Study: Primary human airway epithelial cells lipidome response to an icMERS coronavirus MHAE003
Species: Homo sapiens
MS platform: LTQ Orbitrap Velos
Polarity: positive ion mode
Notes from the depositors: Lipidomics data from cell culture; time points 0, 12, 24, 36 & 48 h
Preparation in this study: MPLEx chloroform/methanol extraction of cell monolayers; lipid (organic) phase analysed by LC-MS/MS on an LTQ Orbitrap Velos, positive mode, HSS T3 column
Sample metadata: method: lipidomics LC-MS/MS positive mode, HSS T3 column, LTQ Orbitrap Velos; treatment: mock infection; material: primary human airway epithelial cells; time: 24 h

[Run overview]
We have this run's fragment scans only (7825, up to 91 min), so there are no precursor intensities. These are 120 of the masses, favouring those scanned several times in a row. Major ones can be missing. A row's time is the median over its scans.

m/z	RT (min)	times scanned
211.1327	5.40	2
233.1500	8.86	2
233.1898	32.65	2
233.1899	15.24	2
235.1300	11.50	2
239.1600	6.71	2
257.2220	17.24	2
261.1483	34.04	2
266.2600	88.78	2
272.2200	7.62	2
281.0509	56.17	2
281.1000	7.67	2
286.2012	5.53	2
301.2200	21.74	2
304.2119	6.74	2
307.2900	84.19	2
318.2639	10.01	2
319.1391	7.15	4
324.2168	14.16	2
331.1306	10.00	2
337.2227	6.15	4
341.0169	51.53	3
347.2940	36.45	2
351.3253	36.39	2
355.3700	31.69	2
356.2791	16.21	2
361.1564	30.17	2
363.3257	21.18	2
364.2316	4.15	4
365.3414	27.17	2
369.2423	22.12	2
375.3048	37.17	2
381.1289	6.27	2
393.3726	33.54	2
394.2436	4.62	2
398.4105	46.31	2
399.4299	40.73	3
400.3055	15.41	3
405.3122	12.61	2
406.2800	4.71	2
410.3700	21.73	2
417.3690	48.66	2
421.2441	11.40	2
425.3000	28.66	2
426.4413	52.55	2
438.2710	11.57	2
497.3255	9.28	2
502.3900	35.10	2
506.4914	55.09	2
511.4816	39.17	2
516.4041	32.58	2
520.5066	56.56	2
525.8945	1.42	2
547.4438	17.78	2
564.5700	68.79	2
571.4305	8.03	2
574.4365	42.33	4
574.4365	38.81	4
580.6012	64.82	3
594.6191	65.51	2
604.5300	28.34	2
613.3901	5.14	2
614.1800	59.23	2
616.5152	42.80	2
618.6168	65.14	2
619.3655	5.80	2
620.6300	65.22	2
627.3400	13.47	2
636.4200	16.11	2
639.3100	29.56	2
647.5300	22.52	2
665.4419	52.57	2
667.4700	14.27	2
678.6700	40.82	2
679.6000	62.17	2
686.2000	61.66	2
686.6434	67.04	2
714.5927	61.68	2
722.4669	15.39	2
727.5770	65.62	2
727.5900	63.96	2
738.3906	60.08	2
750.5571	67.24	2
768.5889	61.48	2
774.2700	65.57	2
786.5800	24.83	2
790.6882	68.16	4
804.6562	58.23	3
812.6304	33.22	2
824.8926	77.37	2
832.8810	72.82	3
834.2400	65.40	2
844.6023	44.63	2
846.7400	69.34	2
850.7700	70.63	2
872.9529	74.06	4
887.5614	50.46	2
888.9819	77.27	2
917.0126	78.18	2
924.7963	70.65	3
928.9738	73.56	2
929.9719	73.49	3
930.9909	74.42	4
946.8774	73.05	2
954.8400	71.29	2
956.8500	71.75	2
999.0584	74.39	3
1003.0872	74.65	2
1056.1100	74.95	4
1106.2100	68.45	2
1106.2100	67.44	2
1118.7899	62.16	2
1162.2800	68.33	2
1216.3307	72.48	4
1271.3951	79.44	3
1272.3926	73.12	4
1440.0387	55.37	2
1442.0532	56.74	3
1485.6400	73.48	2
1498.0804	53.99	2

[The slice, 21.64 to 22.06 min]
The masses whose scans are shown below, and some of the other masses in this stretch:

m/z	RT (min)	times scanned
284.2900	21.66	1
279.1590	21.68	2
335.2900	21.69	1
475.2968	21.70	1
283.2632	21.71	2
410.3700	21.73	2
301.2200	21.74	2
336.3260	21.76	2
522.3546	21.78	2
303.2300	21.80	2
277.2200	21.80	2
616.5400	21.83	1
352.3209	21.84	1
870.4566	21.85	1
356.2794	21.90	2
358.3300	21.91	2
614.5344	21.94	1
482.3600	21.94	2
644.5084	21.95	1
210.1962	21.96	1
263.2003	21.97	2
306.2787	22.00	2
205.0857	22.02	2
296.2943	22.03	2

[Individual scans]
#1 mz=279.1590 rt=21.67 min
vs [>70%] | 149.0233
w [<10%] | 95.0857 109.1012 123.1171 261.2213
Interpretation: Ion C16H23O4+, likely [M+H]+ of C16H22O4; structure open. (p = 0.96).
Peak assignments:
  149.0233 C8H5O3+
  123.1171 C9H15+
  109.1012 C8H13+
  95.0857 C7H11+

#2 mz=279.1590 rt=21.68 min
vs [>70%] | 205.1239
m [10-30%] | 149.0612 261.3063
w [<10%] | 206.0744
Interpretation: Ion formula C16H23O4+; adduct and structure open. This scan alone may not settle the call.

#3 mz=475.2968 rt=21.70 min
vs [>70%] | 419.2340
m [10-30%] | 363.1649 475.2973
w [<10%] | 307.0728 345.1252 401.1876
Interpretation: [M+H]+ of C28H43O4P; best candidate, uncertain: bis(2,4-ditert-butylphenyl) hydrogen phosphate, CC(C)(C)c1ccc(OP(=O)(O)Oc2ccc(C(C)(C)C)cc2C(C)(C)C)c(C(C)(C)C)c1. (p = 0.65).
Peak assignments:
  475.2973 precursor
  419.2340 C24H36O4P+ loss of C4H8
Chance of each structure for C28H43O4P [M+H]+:
  0.65 bis(2,4-ditert-butylphenyl) hydrogen phosphate, CC(C)(C)c1ccc(OP(=O)(O)Oc2ccc(C(C)(C)C)cc2C(C)(C)C)c(C(C)(C)C)c1
  0.35 not listed

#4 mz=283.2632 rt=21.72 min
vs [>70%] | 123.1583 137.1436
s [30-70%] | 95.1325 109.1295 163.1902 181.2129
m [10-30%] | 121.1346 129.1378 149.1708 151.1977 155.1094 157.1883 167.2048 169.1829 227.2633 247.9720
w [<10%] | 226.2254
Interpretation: Ion formula C18H35O2+; adduct and structure open. This scan alone may not settle the call. Some main peaks are unassigned, so the spectrum may be mixed.

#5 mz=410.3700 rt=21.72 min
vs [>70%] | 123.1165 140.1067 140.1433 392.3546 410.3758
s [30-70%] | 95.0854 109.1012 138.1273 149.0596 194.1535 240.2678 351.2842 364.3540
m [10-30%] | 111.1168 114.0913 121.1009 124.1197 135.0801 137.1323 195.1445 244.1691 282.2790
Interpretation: Fragments with one fitting formula: 140.1433 C9H18N+, 138.1273 C9H16N+, 137.1323 C10H17+, 123.1165 C9H15+, 121.1009 C9H13+, 111.1168 C8H15+, 109.1012 C8H13+, 95.0854 C7H11+.

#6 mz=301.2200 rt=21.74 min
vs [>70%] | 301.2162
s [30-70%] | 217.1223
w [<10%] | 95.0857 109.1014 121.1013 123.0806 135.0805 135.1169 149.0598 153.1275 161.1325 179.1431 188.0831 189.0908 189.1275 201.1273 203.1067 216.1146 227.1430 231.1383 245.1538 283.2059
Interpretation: Fragments with one fitting formula: 95.0857 C7H11+.

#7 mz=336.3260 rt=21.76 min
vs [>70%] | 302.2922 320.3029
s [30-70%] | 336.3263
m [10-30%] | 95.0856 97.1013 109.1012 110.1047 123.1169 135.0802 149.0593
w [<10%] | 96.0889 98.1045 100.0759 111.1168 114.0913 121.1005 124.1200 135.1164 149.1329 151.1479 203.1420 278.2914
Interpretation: Best ion formula, uncertain: C22H42NO+. This scan alone may not settle the call. Some main peaks are unassigned, so the spectrum may be mixed.

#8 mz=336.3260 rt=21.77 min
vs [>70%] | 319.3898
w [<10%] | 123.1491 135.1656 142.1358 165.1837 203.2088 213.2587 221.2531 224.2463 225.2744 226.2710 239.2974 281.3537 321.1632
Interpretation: Best ion formula, uncertain: C22H42NO+. This scan alone may not settle the call. Some main peaks are unassigned, so the spectrum may be mixed.

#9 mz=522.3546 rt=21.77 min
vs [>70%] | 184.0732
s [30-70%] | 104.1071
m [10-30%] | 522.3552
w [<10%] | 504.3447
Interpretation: LPC 18:1, C26H52NO7P, [M+H]+; lysophosphatidylcholine by its class-specific fragments.
Peak assignments:
  522.3552 precursor
  504.3447 C26H51NO6P+ loss of H2O
  184.0732 C5H15NO4P+
  104.1071 C5H14NO+

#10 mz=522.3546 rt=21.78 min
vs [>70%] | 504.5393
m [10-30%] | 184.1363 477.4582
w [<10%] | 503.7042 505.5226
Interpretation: Best ion formula, uncertain: C26H53NO7P+. Some main peaks are unassigned, so the spectrum may be mixed.

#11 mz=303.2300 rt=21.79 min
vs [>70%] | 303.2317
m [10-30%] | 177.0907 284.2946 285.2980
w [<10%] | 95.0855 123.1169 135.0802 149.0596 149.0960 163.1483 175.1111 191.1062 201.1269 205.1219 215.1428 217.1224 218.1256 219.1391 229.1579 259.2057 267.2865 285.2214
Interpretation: Best ion formula, uncertain: C20H31O2+. (p = 0.80).
Peak assignments:
  303.2317 precursor
  285.2214 C20H29O+ loss of H2O
  259.2057 C18H27O+ loss of C2H4O
  229.1579 C16H21O+ loss of C4H10O
  219.1391 C14H19O2+ loss of C6H12
  217.1224 C14H17O2+ loss of C6H14
  215.1428 C15H19O+ loss of C5H12O
  205.1219 C13H17O2+ loss of C7H14
  201.1269 C14H17O+
  191.1062 C12H15O2+
  177.0907 C11H13O2+
  175.1111 C12H15O+
  163.1483 C12H19+
  149.0960 C10H13O+
  149.0596 C9H9O2+
  135.0802 C9H11O+
  123.1169 C9H15+
  95.0855 C7H11+

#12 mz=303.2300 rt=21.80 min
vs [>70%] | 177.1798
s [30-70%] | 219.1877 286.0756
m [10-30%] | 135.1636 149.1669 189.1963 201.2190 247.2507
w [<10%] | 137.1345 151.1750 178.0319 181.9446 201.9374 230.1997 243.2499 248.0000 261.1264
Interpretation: Best ion formula, uncertain: C20H31O2+. This scan alone may not settle the call. Some main peaks are unassigned, so the spectrum may be mixed.

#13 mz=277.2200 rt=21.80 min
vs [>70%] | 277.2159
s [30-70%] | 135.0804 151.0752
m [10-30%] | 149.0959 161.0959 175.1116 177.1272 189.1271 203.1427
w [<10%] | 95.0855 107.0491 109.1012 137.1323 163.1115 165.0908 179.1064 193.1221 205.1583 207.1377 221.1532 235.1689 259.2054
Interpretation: Unassigned.

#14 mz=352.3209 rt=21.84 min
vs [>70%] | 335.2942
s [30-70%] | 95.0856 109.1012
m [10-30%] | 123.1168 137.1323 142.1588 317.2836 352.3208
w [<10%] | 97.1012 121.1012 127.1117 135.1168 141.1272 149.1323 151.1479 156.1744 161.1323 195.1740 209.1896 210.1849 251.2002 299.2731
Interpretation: Ion formula C22H42NO2+; adduct and structure open. (p = 0.99).
Peak assignments:
  352.3208 precursor
  335.2942 C22H39O2+ loss of NH3
  317.2836 C22H37O+ loss of H2O + NH3
  299.2731 C22H35+ loss of 2 H2O + NH3
  251.2002 C16H27O2+
  210.1849 C13H24NO+
  209.1896 C14H25O+
  195.1740 C13H23O+
  161.1323 C12H17+
  156.1744 C10H22N+
  151.1479 C11H19+
  149.1323 C11H17+
  142.1588 C9H20N+
  141.1272 C9H17O+
  137.1323 C10H17+
  135.1168 C10H15+
  127.1117 C8H15O+
  123.1168 C9H15+
  121.1012 C9H13+
  109.1012 C8H13+
  97.1012 C7H13+
  95.0856 C7H11+

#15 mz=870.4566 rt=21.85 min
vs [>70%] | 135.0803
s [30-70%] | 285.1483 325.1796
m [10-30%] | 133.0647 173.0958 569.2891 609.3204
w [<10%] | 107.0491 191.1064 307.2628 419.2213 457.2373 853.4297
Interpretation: Ion C54H64NO9+, likely [M+NH4]+ of C54H60O9; structure open. (p = 0.82).
Peak assignments:
  853.4297 C54H61O9+ loss of NH3
  609.3204 C39H45O6+
  569.2891 C36H41O6+
  457.2373 C30H33O4+
  419.2213 C27H31O4+
  325.1796 C21H25O3+
  307.2628 C20H35O2+
  285.1483 C18H21O3+
  191.1064 C12H15O2+
  173.0958 C12H13O+
  135.0803 C9H11O+
  133.0647 C9H9O+
  107.0491 C7H7O+
Chance of each structure for C54H60O9 [M+NH4]+:
  0.16 CC1(C)c2ccc(cc2)OCC(O)COc2ccc(cc2)C(C)(C)c2ccc(cc2)OCC(O)COc2ccc(cc2)C(C)(C)c2ccc(cc2)OCC(O)COc2ccc1cc2
  0.06 CC(C)(c1ccc(O)cc1)c1ccc(OCC(O)COc2ccc(C(C)(C)c3ccc(OCC(O)COc4ccc(C(C)(C)c5ccc(OCC6CO6)cc5)cc4)cc3)cc2)cc1 (in silico)
  0.03 C=C(C)c1ccccc1OCC(O)COc1ccc(C(C)(C)c2ccc(OCC(O)COc3ccc(C(C)(C)c4ccc(OCC(O)COc5ccccc5)cc4)cc3)cc2)cc1 (in silico)
  0.75 not listed

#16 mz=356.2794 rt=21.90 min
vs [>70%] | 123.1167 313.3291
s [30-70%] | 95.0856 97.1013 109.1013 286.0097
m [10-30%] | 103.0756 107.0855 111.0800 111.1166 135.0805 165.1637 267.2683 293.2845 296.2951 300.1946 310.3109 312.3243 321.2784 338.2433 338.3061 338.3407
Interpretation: Best ion formula, uncertain: C20H38NO4+. This scan alone may not settle the call. (p = 0.70).
Peak assignments:
  338.2433 C20H34O4+•
  267.2683 C18H35O+ loss of C2H3NO3
  165.1637 C12H21+
  135.0805 C9H11O+
  123.1167 C9H15+
  111.1166 C8H15+
  111.0800 C7H11O+
  109.1013 C8H13+
  107.0855 C8H11+
  103.0756 C5H11O2+
  97.1013 C7H13+
  95.0856 C7H11+

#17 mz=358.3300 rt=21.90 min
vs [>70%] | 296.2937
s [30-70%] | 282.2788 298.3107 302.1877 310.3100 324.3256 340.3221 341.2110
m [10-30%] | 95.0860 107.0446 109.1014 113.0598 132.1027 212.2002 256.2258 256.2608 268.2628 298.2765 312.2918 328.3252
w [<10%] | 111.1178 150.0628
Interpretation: Ion formula C21H44NO3+; adduct and structure open. (p = 0.98).
Peak assignments:
  340.3221 C21H42NO2+ loss of H2O
  310.3100 C20H40NO+ loss of CH4O2
  298.3107 C19H40NO+ loss of C2H4O2
  296.2937 C19H38NO+ loss of C2H6O2
  282.2788 C18H36NO+ loss of C3H8O2
  268.2628 C17H34NO+ loss of C4H10O2
  256.2258 C15H30NO2+
  212.2002 C13H26NO+
  132.1027 C6H14NO2+
  113.0598 C6H9O2+
  111.1178 C8H15+
  109.1014 C8H13+
  95.0860 C7H11+

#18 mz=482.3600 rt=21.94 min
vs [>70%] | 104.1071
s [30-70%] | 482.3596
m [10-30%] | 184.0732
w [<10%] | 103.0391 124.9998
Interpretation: LPC O-16:0, C24H52NO6P, [M+H]+ (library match). The isomer PC O-16:0 fits about as well.
Peak assignments:
  482.3596 precursor
  184.0732 C5H15NO4P+
  124.9998 C2H6O4P+
  104.1071 C5H14NO+

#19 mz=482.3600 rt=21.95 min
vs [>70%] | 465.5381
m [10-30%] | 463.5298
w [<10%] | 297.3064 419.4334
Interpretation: Ion formula C24H53NO6P+; adduct and structure open. This scan alone may not settle the call.

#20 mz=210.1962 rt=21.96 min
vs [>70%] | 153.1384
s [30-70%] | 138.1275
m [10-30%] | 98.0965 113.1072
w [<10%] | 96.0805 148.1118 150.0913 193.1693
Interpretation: Ion C12H24N3+, likely [M+H]+ of C12H23N3; structure open. (p = 0.85).
Peak assignments:
  193.1693 C12H21N2+ loss of NH3
  153.1384 C9H17N2+ loss of C3H7N
  138.1275 C9H16N+ loss of C3H8N2
  113.1072 C6H13N2+ loss of C6H11N
  98.0965 C6H12N+
  96.0805 C6H10N+

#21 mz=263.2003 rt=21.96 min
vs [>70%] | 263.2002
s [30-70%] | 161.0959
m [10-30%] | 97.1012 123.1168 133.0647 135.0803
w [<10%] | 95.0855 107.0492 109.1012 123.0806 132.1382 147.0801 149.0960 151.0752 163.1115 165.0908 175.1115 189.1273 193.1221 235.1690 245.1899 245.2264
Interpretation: Ion C17H27O2+, likely [M+H]+ of C17H26O2; structure open. (p = 0.73).
Peak assignments:
  263.2002 precursor
  245.1899 C17H25O+ loss of H2O
  235.1690 C15H23O2+ loss of C2H4
  193.1221 C12H17O2+ loss of C5H10
  189.1273 C13H17O+ loss of C4H10O
  175.1115 C12H15O+ loss of C5H12O
  165.0908 C10H13O2+ loss of C7H14
  163.1115 C11H15O+
  161.0959 C11H13O+
  151.0752 C9H11O2+
  149.0960 C10H13O+
  147.0801 C10H11O+
  135.0803 C9H11O+
  133.0647 C9H9O+
  123.1168 C9H15+
  123.0806 C8H11O+
  109.1012 C8H13+
  107.0492 C7H7O+
  97.1012 C7H13+
  95.0855 C7H11+

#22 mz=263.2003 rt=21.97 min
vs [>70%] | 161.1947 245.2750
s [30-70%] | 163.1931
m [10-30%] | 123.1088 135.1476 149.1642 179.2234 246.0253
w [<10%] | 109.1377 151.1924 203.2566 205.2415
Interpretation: Ion formula C17H27O2+; adduct and structure open. This scan alone may not settle the call. Some main peaks are unassigned, so the spectrum may be mixed.

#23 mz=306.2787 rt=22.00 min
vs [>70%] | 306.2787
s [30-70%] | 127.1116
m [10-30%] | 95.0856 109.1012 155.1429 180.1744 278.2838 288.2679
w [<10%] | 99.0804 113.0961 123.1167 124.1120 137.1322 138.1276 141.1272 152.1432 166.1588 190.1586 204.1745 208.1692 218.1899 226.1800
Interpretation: Ion formula C20H36NO+; adduct and structure open. (p = 0.98).
Peak assignments:
  306.2787 precursor
  288.2679 C20H34N+ loss of H2O
  278.2838 C19H36N+ loss of CO
  218.1899 C15H24N+ loss of C5H12O
  208.1692 C13H22NO+ loss of C7H14
  204.1745 C14H22N+
  190.1586 C13H20N+
  180.1744 C12H22N+
  166.1588 C11H20N+
  155.1429 C10H19O+
  152.1432 C10H18N+
  141.1272 C9H17O+
  138.1276 C9H16N+
  137.1322 C10H17+
  127.1116 C8H15O+
  124.1120 C8H14N+
  123.1167 C9H15+
  113.0961 C7H13O+
  109.1012 C8H13+
  99.0804 C6H11O+
  95.0856 C7H11+

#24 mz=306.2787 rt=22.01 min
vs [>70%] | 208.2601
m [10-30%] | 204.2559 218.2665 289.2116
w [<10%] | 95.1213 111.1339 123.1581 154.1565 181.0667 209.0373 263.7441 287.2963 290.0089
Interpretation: Best ion formula, uncertain: C20H36NO+. Some main peaks are unassigned, so the spectrum may be mixed.

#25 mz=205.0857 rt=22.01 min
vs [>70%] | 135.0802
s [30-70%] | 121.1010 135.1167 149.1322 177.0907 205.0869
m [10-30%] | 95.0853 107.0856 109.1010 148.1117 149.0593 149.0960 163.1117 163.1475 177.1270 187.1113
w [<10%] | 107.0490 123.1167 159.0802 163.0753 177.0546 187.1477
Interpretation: Ion formula C12H13O3+; adduct and structure open. (p = 0.94).
Peak assignments:
  205.0869 precursor
  177.0907 C11H13O2+ loss of CO
  177.0546 C10H9O3+ loss of C2H4
  163.0753 C10H11O2+ loss of C2H2O
  159.0802 C11H11O+ loss of CH2O2
  149.0960 C10H13O+ loss of C2O2
  149.0593 C9H9O2+ loss of C3H4O
  135.0802 C9H11O+ loss of C3H2O2
  121.1010 C9H13+ loss of C3O3
  107.0856 C8H11+ loss of C4H2O3
  107.0490 C7H7O+ loss of C5H6O2

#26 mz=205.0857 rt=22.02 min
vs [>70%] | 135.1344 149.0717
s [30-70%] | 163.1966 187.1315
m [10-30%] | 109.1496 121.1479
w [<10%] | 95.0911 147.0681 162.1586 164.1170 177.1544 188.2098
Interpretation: Ion formula C12H13O3+; adduct and structure open. This scan alone may not settle the call. Some main peaks are unassigned, so the spectrum may be mixed.

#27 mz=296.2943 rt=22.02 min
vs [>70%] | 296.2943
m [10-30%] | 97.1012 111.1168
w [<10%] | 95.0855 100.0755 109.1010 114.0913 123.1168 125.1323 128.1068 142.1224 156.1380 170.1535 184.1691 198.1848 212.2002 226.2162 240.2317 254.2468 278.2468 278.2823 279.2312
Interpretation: Ion C19H38NO+, likely [M+H]+ of C19H37NO; structure open. (p = 0.96).
Peak assignments:
  296.2943 precursor
  278.2823 C19H36N+ loss of H2O
  254.2468 C16H32NO+ loss of C3H6
  240.2317 C15H30NO+ loss of C4H8
  226.2162 C14H28NO+ loss of C5H10
  212.2002 C13H26NO+ loss of C6H12
  198.1848 C12H24NO+ loss of C7H14
  184.1691 C11H22NO+
  170.1535 C10H20NO+
  156.1380 C9H18NO+
  142.1224 C8H16NO+
  128.1068 C7H14NO+
  125.1323 C9H17+
  123.1168 C9H15+
  114.0913 C6H12NO+
  111.1168 C8H15+
  109.1010 C8H13+
  100.0755 C5H10NO+
  97.1012 C7H13+
  95.0855 C7H11+

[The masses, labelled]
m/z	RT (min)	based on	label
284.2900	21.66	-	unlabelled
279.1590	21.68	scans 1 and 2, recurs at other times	probably C16H22O4 [M+H]+ (perhaps background, or a peak's tail)
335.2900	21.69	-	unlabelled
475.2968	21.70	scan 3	tentatively bis(2,4-ditert-butylphenyl) hydrogen phosphate, C28H43O4P [M+H]+, usually a lab contaminant
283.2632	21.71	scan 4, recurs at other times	probably C18H35O2+ (the spectrum may be mixed) (perhaps background, or a peak's tail)
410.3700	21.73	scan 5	unlabelled
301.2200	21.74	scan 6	unlabelled
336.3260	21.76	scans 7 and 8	tentatively C22H42NO+ (the spectrum may be mixed)
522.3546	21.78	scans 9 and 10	LPC 18:1, C26H52NO7P [M+H]+
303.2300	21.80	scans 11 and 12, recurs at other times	tentatively C20H31O2+ (perhaps background, or a peak's tail)
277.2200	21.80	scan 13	unlabelled
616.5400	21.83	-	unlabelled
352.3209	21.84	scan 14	C22H42NO2+
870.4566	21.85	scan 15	probably C54H60O9 [M+NH4]+
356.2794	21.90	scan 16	tentatively C20H38NO4+
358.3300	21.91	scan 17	C21H44NO3+
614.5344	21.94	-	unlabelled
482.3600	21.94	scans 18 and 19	putatively LPC O-16:0 or an isomer, C24H52NO6P [M+H]+
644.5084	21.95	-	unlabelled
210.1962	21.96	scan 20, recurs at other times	probably C12H23N3 [M+H]+ (perhaps background, or a peak's tail)
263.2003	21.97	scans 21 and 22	probably C17H26O2 [M+H]+
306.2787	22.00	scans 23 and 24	C20H36NO+
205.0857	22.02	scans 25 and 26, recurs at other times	C12H13O3+ (perhaps background, or a peak's tail)
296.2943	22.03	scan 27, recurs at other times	probably C19H37NO [M+H]+ (perhaps background, or a peak's tail)